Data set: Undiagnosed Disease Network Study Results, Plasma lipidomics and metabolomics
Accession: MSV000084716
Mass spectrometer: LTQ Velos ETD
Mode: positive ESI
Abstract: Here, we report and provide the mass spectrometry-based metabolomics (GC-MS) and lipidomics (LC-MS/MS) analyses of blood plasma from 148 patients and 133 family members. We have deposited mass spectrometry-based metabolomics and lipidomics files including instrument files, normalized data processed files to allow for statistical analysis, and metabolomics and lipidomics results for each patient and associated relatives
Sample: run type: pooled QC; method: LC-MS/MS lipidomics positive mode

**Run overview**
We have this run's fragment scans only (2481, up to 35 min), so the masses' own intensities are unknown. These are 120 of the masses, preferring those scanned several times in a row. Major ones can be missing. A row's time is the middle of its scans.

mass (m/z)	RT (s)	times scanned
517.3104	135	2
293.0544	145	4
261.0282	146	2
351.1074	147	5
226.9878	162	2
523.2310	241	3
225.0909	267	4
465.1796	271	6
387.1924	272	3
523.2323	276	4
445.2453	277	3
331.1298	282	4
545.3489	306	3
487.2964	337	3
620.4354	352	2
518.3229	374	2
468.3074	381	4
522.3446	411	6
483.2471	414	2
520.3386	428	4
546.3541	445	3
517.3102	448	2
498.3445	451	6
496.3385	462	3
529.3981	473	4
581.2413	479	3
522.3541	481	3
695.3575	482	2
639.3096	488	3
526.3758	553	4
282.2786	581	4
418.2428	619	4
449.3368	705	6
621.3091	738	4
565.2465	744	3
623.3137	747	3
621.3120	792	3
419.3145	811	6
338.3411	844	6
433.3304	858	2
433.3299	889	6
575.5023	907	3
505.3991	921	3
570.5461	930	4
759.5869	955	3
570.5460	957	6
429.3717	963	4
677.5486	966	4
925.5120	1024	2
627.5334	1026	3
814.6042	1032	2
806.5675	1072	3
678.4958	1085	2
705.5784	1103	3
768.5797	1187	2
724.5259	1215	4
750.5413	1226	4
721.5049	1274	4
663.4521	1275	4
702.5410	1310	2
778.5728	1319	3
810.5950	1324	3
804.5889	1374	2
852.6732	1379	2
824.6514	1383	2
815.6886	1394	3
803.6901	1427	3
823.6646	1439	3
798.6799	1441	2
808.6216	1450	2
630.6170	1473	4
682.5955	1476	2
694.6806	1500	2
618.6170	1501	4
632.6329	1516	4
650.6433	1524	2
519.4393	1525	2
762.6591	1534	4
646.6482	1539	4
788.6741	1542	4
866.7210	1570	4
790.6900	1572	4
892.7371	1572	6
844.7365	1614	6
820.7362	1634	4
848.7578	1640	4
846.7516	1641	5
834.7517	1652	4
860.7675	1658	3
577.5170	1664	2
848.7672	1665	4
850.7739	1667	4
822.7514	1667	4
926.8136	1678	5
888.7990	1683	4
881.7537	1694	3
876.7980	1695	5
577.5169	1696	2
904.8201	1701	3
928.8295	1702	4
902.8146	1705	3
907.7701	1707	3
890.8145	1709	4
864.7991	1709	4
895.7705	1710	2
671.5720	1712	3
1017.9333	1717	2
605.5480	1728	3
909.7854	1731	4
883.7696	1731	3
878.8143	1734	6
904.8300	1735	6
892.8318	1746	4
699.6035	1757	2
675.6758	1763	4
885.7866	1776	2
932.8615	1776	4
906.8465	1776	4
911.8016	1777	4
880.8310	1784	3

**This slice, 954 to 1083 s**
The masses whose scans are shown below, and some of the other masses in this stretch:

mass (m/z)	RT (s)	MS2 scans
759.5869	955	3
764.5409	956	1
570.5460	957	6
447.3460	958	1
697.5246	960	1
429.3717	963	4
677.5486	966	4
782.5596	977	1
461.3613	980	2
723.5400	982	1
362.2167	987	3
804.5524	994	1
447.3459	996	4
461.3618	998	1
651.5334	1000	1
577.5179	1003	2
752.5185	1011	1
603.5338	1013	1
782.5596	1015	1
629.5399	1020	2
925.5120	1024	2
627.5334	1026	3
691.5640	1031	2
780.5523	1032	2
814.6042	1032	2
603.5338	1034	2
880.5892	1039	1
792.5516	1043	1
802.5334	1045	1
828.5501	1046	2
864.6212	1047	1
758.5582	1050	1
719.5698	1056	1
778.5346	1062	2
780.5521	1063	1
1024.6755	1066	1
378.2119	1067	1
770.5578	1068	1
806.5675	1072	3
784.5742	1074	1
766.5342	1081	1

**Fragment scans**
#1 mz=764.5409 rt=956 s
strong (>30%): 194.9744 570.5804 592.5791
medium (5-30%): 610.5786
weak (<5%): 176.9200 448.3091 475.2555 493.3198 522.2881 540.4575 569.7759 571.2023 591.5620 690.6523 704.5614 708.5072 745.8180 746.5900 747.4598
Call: Best ion formula, uncertain: C40H79NO10P+. This scan alone may not settle the call.
Peak formulas, by exact mass: 570.5804: C36H76NO3+ (loss of C4H3O7P)

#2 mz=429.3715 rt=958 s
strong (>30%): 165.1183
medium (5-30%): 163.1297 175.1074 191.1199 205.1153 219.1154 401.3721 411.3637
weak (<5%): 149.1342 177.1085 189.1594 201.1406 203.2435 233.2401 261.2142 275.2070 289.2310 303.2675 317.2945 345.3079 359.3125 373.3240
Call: Best ion formula, uncertain: C29H49O2+. This scan alone may not settle the call. Much of the strong signal is not assigned to this ion.

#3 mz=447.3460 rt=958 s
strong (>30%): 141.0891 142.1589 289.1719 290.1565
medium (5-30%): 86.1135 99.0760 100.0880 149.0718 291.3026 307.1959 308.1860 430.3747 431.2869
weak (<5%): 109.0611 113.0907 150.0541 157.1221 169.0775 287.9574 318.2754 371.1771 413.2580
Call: Best ion formula, uncertain: C28H47O4+. Much of the strong signal is not assigned to this ion.

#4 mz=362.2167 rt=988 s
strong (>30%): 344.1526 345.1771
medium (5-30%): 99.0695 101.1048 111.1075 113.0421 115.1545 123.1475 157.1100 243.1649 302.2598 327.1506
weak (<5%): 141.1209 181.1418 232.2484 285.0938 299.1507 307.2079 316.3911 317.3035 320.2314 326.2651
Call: Composition C17H32NO7+; not identified further. This scan alone may not settle the call.

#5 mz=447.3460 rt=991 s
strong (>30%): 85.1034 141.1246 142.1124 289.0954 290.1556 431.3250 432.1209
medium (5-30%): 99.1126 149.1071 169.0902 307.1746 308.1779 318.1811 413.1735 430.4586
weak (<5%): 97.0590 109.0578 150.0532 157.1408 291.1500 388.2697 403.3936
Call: Best ion formula, uncertain: C28H47O4+. Much of the strong signal is not assigned to this ion.

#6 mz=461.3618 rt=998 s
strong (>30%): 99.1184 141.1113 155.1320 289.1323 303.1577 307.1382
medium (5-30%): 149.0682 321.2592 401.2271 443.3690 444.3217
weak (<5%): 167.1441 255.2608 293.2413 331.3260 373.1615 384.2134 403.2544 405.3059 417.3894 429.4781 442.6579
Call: Composition C29H49O4+; not identified further. This scan alone may not settle the call. Much of the strong signal is not assigned to this ion.

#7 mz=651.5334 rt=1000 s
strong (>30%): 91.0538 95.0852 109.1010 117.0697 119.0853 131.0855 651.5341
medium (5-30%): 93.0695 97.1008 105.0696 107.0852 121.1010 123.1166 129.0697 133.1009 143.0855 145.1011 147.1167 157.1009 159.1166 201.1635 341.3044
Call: Likely formula C43H72O5 ([M+H-H2O]+, ion C43H71O4+). Class: Glycerolipids.
Peak formulas, by exact mass: 651.5341: precursor | 341.3044: C21H41O3+ | 201.1635: C15H21+ | 159.1166: C12H15+ | 157.1009: C12H13+ | 147.1167: C11H15+ | 145.1011: C11H13+ | 143.0855: C11H11+ | 133.1009: C10H13+ | 131.0855: C10H11+ | 129.0697: C10H9+ | 123.1166: C9H15+ | 121.1010: C9H13+ | 119.0853: C9H11+ | 117.0697: C9H9+ | 109.1010: C8H13+ | 107.0852: C8H11+ | 105.0696: C8H9+ | 97.1008: C7H13+ | 95.0852: C7H11+ | 93.0695: C7H9+ | 91.0538: C7H7+

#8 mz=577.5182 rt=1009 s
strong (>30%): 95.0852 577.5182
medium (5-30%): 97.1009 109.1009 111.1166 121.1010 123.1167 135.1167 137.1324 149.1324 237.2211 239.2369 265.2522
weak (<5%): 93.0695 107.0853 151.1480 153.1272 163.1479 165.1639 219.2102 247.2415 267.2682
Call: Composition C37H69O4+; not identified further. Class: Glycerolipids.
Peak formulas, by exact mass: 577.5182: precursor | 267.2682: C18H35O+ | 265.2522: C18H33O+ | 247.2415: C18H31+ | 239.2369: C16H31O+ | 237.2211: C16H29O+ | 219.2102: C16H27+ | 165.1639: C12H21+ | 163.1479: C12H19+ | 153.1272: C10H17O+ | 151.1480: C11H19+ | 149.1324: C11H17+ | 137.1324: C10H17+ | 135.1167: C10H15+ | 123.1167: C9H15+ | 121.1010: C9H13+ | 111.1166: C8H15+ | 109.1009: C8H13+ | 107.0853: C8H11+ | 97.1009: C7H13+ | 95.0852: C7H11+ | 93.0695: C7H9+

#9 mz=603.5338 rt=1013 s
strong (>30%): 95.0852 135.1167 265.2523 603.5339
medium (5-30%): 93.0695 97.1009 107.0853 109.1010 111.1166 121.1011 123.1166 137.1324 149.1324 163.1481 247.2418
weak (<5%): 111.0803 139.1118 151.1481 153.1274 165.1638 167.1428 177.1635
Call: Likely formula C39H72O5 ([M+H-H2O]+, ion C39H71O4+). Class: Glycerolipids.
Peak formulas, by exact mass: 603.5339: precursor | 265.2523: C18H33O+ | 247.2418: C18H31+ | 177.1635: C13H21+ | 167.1428: C11H19O+ | 165.1638: C12H21+ | 163.1481: C12H19+ | 153.1274: C10H17O+ | 151.1481: C11H19+ | 149.1324: C11H17+ | 139.1118: C9H15O+ | 137.1324: C10H17+ | 135.1167: C10H15+ | 123.1166: C9H15+ | 121.1011: C9H13+ | 111.1166: C8H15+ | 111.0803: C7H11O+ | 109.1010: C8H13+ | 107.0853: C8H11+ | 97.1009: C7H13+ | 95.0852: C7H11+ | 93.0695: C7H9+

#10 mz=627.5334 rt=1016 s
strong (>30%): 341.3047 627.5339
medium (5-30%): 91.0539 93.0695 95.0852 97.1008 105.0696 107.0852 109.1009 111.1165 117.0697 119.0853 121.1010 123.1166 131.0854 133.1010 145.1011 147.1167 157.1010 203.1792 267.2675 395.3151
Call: Composition C41H71O4+; not identified further. Class: Glycerolipids.
Peak formulas, by exact mass: 627.5339: precursor | 395.3151: C24H43O4+ | 341.3047: C21H41O3+ | 267.2675: C18H35O+ | 203.1792: C15H23+ | 157.1010: C12H13+ | 147.1167: C11H15+ | 145.1011: C11H13+ | 133.1010: C10H13+ | 131.0854: C10H11+ | 123.1166: C9H15+ | 121.1010: C9H13+ | 119.0853: C9H11+ | 117.0697: C9H9+ | 111.1165: C8H15+ | 109.1009: C8H13+ | 107.0852: C8H11+ | 105.0696: C8H9+ | 97.1008: C7H13+ | 95.0852: C7H11+ | 93.0695: C7H9+ | 91.0539: C7H7+

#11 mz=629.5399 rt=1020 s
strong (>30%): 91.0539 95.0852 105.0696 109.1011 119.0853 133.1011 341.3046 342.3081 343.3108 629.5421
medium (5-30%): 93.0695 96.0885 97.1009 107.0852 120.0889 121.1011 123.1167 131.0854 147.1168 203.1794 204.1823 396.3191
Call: Best ion formula, uncertain: C41H71O4+. What was isolated is the M+2 isotope of that ion.

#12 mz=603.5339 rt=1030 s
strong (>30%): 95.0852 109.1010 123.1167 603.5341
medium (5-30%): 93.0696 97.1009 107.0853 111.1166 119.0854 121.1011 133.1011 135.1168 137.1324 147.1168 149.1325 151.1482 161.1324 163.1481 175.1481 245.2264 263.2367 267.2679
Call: Likely formula C39H72O5 ([M+H-H2O]+, ion C39H71O4+). Class: Glycerolipids.
Peak formulas, by exact mass: 603.5341: precursor | 267.2679: C18H35O+ | 263.2367: C18H31O+ | 245.2264: C18H29+ | 175.1481: C13H19+ | 163.1481: C12H19+ | 161.1324: C12H17+ | 151.1482: C11H19+ | 149.1325: C11H17+ | 147.1168: C11H15+ | 137.1324: C10H17+ | 135.1168: C10H15+ | 133.1011: C10H13+ | 123.1167: C9H15+ | 121.1011: C9H13+ | 119.0854: C9H11+ | 111.1166: C8H15+ | 109.1010: C8H13+ | 107.0853: C8H11+ | 97.1009: C7H13+ | 95.0852: C7H11+ | 93.0696: C7H9+

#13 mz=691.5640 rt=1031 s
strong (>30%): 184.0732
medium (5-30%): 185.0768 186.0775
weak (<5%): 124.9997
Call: Likely inorganic or metal-containing ion. This scan alone may not settle the call.

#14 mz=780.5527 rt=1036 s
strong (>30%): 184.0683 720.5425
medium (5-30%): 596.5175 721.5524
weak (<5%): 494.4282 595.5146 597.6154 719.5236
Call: Best ion formula, uncertain: C44H79NO8P+. Much of the strong signal is not assigned to this ion.

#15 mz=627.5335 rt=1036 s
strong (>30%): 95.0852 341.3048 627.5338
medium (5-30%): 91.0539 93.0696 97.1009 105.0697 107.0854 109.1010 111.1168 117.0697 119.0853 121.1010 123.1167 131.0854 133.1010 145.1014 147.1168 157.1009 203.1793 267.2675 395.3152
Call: Composition C41H71O4+; not identified further. Class: Glycerolipids.
Peak formulas, by exact mass: 627.5338: precursor | 395.3152: C24H43O4+ | 341.3048: C21H41O3+ | 267.2675: C18H35O+ | 203.1793: C15H23+ | 157.1009: C12H13+ | 147.1168: C11H15+ | 145.1014: C11H13+ | 133.1010: C10H13+ | 131.0854: C10H11+ | 123.1167: C9H15+ | 121.1010: C9H13+ | 119.0853: C9H11+ | 117.0697: C9H9+ | 111.1168: C8H15+ | 109.1010: C8H13+ | 107.0854: C8H11+ | 105.0697: C8H9+ | 97.1009: C7H13+ | 95.0852: C7H11+ | 93.0696: C7H9+ | 91.0539: C7H7+

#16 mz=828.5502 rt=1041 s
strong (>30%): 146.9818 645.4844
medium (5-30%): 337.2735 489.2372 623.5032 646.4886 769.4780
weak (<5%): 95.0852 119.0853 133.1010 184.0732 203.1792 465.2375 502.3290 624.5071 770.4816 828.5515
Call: Likely formula C46H80NO8P ([M+Na]+, ion C46H80NNaO8P+). Class: Glycerophospholipids.
Peak formulas, by exact mass: 828.5515: precursor | 769.4780: C43H71NaO8P+ (loss of C3H9N) | 623.5032: C41H67O4+ | 489.2372: C25H39NaO6P+ | 337.2735: C21H37O3+ | 146.9818: C2H5NaO4P+

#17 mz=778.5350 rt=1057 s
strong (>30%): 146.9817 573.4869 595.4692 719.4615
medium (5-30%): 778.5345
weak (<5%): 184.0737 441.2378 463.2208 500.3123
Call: Best ion formula, uncertain: C42H78NNaO8P+. Class: Glycerophospholipids.
Peak formulas, by exact mass: 778.5345: precursor | 719.4615: C39H69NaO8P+ (loss of C3H9N) | 573.4869: C37H65O4+ | 146.9817: C2H5NaO4P+

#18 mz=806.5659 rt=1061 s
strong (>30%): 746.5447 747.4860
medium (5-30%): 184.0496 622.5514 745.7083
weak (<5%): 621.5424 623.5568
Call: A weak lead: PC 38:6, C46H80NO8P, [M+H]+.
Peak formulas, by exact mass: 746.5447: C44H77NO6P+ (loss of C2H4O2)

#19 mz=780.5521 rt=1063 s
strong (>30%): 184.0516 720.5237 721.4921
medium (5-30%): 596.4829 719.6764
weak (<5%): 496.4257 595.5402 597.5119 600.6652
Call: Best ion formula, uncertain: C44H79NO8P+. This scan alone may not settle the call. Much of the strong signal is not assigned to this ion.

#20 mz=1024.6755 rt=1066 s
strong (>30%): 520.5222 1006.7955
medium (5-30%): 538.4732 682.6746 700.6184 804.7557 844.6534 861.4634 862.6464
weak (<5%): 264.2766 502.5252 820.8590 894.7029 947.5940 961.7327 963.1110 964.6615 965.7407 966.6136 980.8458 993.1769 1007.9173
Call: Best ion formula, uncertain: C52H98NO18+. This scan alone may not settle the call. Much of the strong signal is not assigned to this ion.

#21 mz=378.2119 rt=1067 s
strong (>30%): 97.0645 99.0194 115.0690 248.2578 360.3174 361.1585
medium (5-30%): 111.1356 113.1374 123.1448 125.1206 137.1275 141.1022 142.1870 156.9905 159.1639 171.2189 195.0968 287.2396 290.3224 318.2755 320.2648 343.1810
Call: Best ion formula, uncertain: C17H32NO8+. This scan alone may not settle the call.

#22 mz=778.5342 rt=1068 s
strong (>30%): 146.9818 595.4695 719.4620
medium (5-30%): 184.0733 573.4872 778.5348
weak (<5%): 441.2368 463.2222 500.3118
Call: Best ion formula, uncertain: C42H78NNaO8P+. Class: Glycerophospholipids.
Peak formulas, by exact mass: 778.5348: precursor | 719.4620: C39H69NaO8P+ (loss of C3H9N) | 573.4872: C37H65O4+ | 146.9818: C2H5NaO4P+

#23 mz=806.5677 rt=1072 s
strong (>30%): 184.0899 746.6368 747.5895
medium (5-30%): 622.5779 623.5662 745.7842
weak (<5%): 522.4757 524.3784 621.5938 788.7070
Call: Best ion formula, uncertain: C46H81NO8P+. This scan alone may not settle the call. Much of the strong signal is not assigned to this ion.

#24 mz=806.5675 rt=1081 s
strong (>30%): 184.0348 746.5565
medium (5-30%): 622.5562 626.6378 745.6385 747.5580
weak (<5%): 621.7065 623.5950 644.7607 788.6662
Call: Best ion formula, uncertain: C46H81NO8P+. This scan alone may not settle the call.

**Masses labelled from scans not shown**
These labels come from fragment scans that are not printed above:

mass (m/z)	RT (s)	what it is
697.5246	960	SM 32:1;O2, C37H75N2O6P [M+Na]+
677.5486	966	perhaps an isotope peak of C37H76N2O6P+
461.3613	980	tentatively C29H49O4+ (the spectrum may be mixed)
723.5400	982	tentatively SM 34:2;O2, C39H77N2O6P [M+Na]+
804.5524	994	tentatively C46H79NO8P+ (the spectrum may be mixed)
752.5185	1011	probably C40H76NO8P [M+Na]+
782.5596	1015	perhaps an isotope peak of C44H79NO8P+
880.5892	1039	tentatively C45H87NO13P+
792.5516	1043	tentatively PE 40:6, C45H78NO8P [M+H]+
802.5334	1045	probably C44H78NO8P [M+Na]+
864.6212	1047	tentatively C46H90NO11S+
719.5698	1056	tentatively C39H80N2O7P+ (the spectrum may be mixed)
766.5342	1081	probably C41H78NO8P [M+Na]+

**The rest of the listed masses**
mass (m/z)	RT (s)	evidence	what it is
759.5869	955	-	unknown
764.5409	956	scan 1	tentatively C40H79NO10P+
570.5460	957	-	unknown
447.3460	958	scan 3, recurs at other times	tentatively C28H47O4+ (the spectrum may be mixed) (perhaps background, or a peak's tail)
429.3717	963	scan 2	tentatively C29H49O2+ (the spectrum may be mixed)
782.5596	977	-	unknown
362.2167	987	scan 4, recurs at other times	probably C17H32NO7+ (perhaps background, or a peak's tail)
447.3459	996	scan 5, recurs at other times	tentatively C28H47O4+ (the spectrum may be mixed) (perhaps background, or a peak's tail)
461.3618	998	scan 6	probably C29H49O4+ (the spectrum may be mixed)
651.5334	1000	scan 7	probably C43H72O5 [M+H-H2O]+
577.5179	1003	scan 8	C37H69O4+
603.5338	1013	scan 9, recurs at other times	probably C39H72O5 [M+H-H2O]+ (perhaps background, or a peak's tail)
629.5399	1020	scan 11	perhaps an isotope peak of C41H71O4+
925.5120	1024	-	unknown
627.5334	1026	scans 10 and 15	C41H71O4+
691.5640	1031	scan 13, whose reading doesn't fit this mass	unknown
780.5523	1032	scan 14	tentatively C44H79NO8P+ (the spectrum may be mixed)
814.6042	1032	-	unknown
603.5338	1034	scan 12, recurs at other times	probably C39H72O5 [M+H-H2O]+ (perhaps background, or a peak's tail)
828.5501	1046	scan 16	probably C46H80NO8P [M+Na]+
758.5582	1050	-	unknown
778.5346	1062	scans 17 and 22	tentatively C42H78NNaO8P+
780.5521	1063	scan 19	tentatively C44H79NO8P+ (the spectrum may be mixed)
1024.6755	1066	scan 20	tentatively C52H98NO18+ (the spectrum may be mixed)
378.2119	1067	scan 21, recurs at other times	tentatively C17H32NO8+ (perhaps background, or a peak's tail)
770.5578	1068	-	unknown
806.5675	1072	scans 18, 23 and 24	tentatively PC 38:6, C46H80NO8P [M+H]+
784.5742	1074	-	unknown